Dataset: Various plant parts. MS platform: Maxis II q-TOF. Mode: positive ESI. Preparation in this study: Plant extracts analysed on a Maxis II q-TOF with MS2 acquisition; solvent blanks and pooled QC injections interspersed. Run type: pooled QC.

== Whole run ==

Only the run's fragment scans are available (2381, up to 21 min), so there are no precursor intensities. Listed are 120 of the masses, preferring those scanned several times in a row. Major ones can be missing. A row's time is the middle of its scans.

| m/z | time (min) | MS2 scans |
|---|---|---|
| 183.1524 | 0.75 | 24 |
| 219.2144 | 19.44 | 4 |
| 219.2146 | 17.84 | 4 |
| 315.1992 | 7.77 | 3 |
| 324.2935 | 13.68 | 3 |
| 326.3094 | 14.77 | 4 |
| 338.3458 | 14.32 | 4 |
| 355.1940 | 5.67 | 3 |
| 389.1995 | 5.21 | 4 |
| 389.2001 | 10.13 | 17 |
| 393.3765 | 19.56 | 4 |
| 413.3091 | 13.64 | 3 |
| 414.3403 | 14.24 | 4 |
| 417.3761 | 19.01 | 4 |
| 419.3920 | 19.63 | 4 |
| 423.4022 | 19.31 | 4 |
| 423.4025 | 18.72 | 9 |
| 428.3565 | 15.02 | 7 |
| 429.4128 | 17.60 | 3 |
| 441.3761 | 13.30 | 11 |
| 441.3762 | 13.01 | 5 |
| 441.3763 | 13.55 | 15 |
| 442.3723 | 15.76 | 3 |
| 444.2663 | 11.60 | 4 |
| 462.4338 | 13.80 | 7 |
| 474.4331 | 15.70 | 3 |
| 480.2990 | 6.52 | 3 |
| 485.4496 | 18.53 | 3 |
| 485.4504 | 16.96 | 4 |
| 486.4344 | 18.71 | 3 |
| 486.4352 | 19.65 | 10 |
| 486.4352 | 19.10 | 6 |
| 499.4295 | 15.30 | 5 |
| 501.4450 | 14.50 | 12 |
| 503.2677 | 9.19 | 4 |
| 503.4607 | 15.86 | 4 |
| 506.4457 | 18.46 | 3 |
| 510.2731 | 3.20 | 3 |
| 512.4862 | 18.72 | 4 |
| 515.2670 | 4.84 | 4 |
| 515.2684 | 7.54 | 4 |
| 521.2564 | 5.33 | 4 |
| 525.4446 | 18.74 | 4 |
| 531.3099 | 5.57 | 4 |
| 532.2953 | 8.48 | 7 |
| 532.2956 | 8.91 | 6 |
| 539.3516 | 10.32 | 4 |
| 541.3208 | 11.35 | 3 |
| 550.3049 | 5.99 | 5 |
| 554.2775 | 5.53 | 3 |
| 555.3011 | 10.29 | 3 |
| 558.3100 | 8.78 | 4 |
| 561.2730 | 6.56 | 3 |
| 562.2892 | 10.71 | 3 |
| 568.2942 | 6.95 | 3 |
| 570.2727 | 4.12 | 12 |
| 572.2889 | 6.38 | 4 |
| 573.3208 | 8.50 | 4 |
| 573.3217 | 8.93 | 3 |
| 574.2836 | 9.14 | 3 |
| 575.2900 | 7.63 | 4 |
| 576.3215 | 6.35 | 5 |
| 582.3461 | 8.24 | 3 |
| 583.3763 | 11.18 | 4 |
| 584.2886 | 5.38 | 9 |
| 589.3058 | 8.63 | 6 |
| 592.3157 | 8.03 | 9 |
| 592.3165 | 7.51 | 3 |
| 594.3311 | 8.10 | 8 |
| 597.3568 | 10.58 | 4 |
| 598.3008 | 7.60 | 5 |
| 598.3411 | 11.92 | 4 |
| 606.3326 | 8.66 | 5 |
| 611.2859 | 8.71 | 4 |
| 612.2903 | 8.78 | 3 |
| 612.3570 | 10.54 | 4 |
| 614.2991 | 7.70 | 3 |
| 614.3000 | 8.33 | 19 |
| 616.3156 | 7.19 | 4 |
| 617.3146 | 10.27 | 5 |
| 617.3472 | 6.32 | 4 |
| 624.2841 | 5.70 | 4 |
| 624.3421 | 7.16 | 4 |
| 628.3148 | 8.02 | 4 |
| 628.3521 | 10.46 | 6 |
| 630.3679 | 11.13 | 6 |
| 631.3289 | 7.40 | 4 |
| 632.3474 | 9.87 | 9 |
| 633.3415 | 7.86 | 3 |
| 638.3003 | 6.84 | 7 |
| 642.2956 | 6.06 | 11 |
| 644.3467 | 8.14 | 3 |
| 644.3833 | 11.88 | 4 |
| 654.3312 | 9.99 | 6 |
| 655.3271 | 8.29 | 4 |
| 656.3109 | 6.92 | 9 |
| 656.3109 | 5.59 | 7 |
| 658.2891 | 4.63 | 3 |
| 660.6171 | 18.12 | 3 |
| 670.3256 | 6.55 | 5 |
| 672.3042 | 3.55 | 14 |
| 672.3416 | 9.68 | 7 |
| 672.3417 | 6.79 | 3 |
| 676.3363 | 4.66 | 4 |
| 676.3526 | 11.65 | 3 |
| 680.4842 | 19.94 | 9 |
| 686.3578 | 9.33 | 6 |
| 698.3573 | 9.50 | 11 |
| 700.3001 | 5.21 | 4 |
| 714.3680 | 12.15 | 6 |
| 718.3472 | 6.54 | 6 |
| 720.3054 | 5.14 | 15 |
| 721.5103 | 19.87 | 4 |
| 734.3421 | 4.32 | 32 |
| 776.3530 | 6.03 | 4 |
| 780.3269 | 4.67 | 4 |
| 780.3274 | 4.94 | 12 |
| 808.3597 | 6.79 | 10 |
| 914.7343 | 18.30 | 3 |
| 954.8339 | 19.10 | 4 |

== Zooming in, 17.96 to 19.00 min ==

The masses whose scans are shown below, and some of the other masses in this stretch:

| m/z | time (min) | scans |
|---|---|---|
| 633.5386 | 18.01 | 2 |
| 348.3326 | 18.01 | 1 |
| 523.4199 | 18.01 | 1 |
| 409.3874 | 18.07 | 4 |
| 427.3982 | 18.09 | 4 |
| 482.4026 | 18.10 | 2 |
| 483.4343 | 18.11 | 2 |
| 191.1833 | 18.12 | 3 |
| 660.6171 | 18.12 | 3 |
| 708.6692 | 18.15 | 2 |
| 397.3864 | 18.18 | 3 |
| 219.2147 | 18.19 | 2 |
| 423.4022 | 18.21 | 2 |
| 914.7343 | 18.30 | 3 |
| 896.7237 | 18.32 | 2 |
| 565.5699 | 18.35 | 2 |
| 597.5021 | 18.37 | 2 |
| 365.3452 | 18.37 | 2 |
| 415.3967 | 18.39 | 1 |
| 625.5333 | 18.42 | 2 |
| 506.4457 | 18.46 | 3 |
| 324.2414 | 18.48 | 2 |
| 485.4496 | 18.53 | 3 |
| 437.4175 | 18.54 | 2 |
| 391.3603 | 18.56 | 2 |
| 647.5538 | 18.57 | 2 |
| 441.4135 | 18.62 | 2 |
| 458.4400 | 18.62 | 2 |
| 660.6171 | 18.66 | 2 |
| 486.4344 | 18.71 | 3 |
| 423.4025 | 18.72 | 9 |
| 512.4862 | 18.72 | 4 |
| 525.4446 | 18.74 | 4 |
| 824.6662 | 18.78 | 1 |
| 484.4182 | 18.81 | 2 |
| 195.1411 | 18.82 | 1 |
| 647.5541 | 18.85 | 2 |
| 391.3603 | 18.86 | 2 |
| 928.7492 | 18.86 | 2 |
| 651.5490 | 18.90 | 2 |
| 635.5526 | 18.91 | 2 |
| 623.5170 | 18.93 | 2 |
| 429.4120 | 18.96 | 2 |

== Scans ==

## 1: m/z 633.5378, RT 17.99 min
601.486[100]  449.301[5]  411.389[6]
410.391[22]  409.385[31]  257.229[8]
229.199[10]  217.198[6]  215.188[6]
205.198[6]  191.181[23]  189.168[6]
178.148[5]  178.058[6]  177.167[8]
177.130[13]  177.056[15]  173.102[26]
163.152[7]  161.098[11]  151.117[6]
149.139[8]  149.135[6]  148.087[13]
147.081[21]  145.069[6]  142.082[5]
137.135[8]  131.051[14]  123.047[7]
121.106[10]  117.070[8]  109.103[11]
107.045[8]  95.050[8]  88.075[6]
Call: Tentative composition C40H73O5+. A better scan would help confirm this. Some main peaks are unassigned, so the spectrum may be mixed.

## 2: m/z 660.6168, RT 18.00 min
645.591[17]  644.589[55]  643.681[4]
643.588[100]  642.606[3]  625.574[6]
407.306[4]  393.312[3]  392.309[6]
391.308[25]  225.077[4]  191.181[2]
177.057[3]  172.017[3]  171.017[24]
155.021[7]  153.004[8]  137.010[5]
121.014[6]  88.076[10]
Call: Mass differences fit NH3 to 643.588. Tentative formulas, best first: C39H82NO6+, score 0.74. Under C39H82NO6+: fragment formulas: 643.588 C39H79O6+, 625.574 C39H77O5+, 391.308 C21H43O6+, 121.014 C3H5O5+. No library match.

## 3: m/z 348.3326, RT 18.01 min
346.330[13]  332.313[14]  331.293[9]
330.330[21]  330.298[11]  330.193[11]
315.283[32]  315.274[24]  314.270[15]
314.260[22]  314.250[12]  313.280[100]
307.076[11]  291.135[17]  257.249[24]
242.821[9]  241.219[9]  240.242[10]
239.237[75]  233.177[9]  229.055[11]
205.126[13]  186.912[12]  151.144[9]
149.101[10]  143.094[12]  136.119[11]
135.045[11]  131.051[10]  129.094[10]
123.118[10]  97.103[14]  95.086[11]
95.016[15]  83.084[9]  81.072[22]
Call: By mass alone: 123.118 C9H15+, 95.086 C7H11+, 83.084 C6H11+. Formula: undetermined. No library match.

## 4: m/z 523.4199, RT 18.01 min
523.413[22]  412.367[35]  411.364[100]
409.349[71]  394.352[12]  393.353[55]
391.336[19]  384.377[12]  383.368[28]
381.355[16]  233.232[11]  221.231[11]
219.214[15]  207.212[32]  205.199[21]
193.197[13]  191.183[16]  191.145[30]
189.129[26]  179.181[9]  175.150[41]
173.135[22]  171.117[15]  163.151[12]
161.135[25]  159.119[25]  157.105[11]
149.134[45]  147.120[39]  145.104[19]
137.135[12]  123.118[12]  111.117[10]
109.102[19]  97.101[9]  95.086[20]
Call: Tentative composition C34H55N2O2+. This ion alone may not settle the call.
Fragment ions: m/z 95.086 C7H11+; m/z 97.101 C7H13+; m/z 109.102 C8H13+; m/z 111.117 C8H15+; m/z 123.118 C9H15+; m/z 171.117 C13H15+; m/z 189.129 C13H17O+; m/z 193.197 C14H25+; m/z 207.212 C15H27+; m/z 381.355 C28H45+; m/z 383.368 C28H47+; m/z 391.336 C29H43+; m/z 393.353 C29H45+; m/z 409.349 C29H45O+; m/z 411.364 C29H47O+

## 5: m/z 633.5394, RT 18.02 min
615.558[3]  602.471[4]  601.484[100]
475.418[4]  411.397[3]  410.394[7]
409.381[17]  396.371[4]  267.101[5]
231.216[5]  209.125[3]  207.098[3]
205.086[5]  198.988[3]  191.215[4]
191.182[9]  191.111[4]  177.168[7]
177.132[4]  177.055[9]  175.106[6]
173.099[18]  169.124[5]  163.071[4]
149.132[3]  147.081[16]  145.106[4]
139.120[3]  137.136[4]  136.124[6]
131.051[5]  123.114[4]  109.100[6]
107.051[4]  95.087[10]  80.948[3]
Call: Ion formula C40H73O5+; adduct and structure open. A better scan would help confirm this. Some main peaks are unassigned, so the spectrum may be mixed.

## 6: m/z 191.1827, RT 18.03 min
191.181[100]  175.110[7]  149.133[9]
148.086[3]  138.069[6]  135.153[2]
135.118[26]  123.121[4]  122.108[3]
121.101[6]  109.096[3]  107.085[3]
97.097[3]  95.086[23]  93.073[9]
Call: Mass differences fit C5H8 to 123.121. By mass alone: 135.118 C10H15+. Formula: undetermined. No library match.

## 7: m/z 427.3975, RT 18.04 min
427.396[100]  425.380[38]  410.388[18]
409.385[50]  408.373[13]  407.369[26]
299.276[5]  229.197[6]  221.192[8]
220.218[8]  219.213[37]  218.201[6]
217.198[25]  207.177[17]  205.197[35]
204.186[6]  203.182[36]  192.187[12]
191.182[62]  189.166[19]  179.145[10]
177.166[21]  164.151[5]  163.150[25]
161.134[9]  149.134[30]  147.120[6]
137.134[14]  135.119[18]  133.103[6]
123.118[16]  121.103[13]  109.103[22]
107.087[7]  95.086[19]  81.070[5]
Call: Tentative composition C30H51O+. A better scan would help confirm this.

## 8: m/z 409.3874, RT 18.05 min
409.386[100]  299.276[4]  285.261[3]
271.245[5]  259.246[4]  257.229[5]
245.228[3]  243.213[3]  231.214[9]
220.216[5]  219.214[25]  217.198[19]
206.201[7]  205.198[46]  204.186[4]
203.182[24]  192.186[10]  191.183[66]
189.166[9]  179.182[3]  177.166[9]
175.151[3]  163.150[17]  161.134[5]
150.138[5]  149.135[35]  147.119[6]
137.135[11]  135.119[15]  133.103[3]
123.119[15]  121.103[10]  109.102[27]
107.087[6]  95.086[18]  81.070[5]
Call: Tentative composition C30H49+. A better scan would help confirm this. Some main peaks are unassigned, so the spectrum may be mixed.

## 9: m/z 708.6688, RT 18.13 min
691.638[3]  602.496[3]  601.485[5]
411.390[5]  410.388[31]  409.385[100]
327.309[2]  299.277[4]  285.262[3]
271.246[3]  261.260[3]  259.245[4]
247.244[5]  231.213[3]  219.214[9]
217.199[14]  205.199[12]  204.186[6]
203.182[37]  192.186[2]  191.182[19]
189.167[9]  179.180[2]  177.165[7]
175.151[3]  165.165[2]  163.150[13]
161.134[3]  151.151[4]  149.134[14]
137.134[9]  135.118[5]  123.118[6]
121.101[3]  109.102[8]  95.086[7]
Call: By mass alone: 135.118 C10H15+, 123.118 C9H15+, 109.102 C8H13+, 95.086 C7H11+. Formula: undetermined. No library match.

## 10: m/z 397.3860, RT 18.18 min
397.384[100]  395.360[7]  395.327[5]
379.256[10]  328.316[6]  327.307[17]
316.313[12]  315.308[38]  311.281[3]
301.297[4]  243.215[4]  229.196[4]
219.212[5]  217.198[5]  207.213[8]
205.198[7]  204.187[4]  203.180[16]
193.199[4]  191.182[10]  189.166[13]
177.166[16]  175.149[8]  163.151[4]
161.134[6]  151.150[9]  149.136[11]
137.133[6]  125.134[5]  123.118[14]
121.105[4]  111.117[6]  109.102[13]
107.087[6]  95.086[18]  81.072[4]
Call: Ion formula C29H49+; adduct and structure open.
Fragment ions: m/z 95.086 C7H11+; m/z 107.087 C8H11+; m/z 109.102 C8H13+; m/z 111.117 C8H15+; m/z 123.118 C9H15+; m/z 125.134 C9H17+; m/z 137.133 C10H17+; m/z 161.134 C12H17+; m/z 175.149 C13H19+; m/z 203.180 C15H23+; m/z 219.212 C16H27+; m/z 229.196 C17H25+; m/z 315.308 C23H39+ loss of C6H10; m/z 327.307 C24H39+ loss of C5H10; m/z 397.384 C29H49+ (precursor)

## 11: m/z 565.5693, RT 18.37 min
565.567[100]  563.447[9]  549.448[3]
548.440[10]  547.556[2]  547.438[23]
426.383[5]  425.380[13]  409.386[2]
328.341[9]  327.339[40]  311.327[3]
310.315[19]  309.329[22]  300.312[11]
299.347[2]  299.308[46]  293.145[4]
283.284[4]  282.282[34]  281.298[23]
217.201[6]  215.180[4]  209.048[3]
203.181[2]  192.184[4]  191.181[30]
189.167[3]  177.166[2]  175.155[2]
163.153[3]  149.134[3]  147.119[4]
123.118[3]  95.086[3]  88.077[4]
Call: Ion formula C36H73N2O2+; adduct and structure open. A better scan would help confirm this.

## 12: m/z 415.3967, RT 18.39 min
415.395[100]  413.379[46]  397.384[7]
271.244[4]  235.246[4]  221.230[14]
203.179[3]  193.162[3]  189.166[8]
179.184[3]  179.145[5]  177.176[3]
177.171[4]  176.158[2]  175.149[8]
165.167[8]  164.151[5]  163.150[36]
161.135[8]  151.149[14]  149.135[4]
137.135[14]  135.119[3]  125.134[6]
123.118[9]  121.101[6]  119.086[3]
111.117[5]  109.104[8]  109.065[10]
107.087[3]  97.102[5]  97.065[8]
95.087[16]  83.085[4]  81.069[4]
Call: Likely formula C29H50O ([M+H]+, ion C29H51O+).

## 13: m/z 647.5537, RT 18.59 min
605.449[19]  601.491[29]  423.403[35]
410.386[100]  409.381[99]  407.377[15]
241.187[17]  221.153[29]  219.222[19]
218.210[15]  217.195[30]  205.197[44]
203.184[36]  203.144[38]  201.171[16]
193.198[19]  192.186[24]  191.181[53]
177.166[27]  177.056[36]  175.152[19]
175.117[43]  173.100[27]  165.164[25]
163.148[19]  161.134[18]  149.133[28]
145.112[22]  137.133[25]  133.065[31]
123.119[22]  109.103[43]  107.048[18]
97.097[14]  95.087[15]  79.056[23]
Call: By mass alone: 149.133 C11H17+, 137.133 C10H17+, 109.103 C8H13+. Formula: undetermined. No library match.

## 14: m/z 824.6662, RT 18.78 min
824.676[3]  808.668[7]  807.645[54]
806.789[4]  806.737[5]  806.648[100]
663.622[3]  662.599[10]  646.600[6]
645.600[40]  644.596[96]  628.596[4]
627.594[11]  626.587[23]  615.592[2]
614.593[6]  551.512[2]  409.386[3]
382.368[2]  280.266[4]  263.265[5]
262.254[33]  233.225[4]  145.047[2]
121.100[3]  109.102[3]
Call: Likely formula C48H89NO9 ([M+H]+, ion C48H90NO9+). Class: Sphingolipids.
Fragment ions: m/z 262.254 C18H32N+; m/z 614.593 C41H76NO2+; m/z 626.587 C42H76NO2+; m/z 627.594 C39H79O5+; m/z 644.596 C42H78NO3+; m/z 646.600 C38H80NO6+; m/z 806.648 C48H88NO8+ loss of H2O

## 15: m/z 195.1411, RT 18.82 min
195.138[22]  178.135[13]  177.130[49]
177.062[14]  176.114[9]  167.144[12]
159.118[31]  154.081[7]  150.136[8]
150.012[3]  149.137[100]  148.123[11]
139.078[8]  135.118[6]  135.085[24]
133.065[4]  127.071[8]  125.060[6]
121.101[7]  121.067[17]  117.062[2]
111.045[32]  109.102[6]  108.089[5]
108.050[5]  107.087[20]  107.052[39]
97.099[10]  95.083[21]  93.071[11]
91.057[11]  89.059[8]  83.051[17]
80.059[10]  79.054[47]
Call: Mass differences fit H2O to 177.130, CH2O2 to 149.137. By mass alone: 135.118 C10H15+, 109.102 C8H13+, 107.087 C8H11+, 93.071 C7H9+. Formula: undetermined. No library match.

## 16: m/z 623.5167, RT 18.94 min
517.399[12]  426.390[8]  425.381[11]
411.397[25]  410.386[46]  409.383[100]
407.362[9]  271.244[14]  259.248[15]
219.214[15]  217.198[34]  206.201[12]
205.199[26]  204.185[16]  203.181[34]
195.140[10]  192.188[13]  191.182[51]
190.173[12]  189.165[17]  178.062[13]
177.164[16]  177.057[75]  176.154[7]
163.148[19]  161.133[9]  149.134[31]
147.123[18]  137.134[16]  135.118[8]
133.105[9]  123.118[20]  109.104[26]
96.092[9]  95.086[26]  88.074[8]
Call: Ion formula C40H67N2O3+; adduct and structure open. This ion alone may not settle the call.
Fragment ions: m/z 88.074 C4H10NO+; m/z 95.086 C7H11+; m/z 123.118 C9H15+; m/z 135.118 C10H15+; m/z 137.134 C10H17+; m/z 149.134 C11H17+; m/z 161.133 C12H17+; m/z 163.148 C12H19+; m/z 177.164 C13H21+; m/z 189.165 C14H21+; m/z 195.140 C12H19O2+; m/z 203.181 C15H23+; m/z 271.244 C20H31+; m/z 409.383 C30H49+; m/z 425.381 C30H49O+; m/z 426.390 C26H52NO3+

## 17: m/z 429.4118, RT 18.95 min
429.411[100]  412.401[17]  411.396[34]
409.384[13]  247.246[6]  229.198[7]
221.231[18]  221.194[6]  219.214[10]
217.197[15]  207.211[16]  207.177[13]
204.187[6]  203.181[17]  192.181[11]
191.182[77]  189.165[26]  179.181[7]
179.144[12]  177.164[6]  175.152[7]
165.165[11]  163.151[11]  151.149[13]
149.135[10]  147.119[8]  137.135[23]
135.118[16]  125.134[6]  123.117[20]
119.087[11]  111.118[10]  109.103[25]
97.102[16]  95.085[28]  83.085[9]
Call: Likely formula C30H52O ([M+H]+, ion C30H53O+).
Fragment ions: m/z 83.085 C6H11+; m/z 95.085 C7H11+; m/z 97.102 C7H13+; m/z 111.118 C8H15+; m/z 119.087 C9H11+; m/z 123.117 C9H15+; m/z 125.134 C9H17+; m/z 135.118 C10H15+; m/z 151.149 C11H19+; m/z 165.165 C12H21+; m/z 177.164 C13H21+; m/z 179.144 C12H19O+; m/z 179.181 C13H23+; m/z 189.165 C14H21+; m/z 203.181 C15H23+; m/z 207.211 C15H27+; m/z 411.396 C30H51+ loss of H2O; m/z 429.411 C30H53O+ (precursor)

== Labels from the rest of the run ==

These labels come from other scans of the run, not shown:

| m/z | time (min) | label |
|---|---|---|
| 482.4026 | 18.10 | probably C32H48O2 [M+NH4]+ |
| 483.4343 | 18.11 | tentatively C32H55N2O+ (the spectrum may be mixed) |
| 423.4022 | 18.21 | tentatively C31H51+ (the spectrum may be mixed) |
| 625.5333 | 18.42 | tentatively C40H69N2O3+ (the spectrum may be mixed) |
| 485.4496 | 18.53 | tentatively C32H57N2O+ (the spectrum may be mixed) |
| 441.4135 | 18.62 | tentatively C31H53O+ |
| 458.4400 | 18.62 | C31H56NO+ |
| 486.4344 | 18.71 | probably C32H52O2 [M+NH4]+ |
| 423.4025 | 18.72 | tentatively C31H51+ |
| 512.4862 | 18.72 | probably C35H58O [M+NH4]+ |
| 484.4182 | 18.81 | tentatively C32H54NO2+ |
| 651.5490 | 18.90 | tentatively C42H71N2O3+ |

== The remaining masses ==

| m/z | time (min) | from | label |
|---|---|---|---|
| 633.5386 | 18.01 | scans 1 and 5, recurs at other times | tentatively C40H73O5+ (the spectrum may be mixed) (perhaps background, or a peak's tail) |
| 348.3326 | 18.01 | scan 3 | not assigned |
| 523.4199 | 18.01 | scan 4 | tentatively C34H55N2O2+ |
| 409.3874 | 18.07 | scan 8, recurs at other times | tentatively C30H49+ (the spectrum may be mixed) (perhaps background, or a peak's tail) |
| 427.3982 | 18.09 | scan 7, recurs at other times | tentatively C30H51O+ (perhaps background, or a peak's tail) |
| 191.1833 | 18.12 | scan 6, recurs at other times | not assigned (perhaps background, or a peak's tail) |
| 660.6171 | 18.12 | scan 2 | not assigned |
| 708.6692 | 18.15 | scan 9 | not assigned |
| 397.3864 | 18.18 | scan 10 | C29H49+ |
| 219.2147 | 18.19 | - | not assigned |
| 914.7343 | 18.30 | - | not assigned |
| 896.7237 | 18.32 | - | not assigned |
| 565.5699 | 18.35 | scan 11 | probably C36H73N2O2+ |
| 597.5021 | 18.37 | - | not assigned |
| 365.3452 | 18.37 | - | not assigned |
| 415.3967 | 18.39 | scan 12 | probably C29H50O [M+H]+ |
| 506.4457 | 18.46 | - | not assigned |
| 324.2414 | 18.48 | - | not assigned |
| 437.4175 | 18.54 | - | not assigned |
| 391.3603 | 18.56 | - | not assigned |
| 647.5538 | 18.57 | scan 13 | not assigned |
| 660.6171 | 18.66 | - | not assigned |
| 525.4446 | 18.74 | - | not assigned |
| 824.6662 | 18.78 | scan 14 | probably C48H89NO9 [M+H]+ |
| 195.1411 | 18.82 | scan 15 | not assigned |
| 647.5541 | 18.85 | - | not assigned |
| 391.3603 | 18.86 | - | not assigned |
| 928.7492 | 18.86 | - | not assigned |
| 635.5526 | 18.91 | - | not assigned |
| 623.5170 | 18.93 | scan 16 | probably C40H67N2O3+ |
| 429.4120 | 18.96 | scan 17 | probably C30H52O [M+H]+ |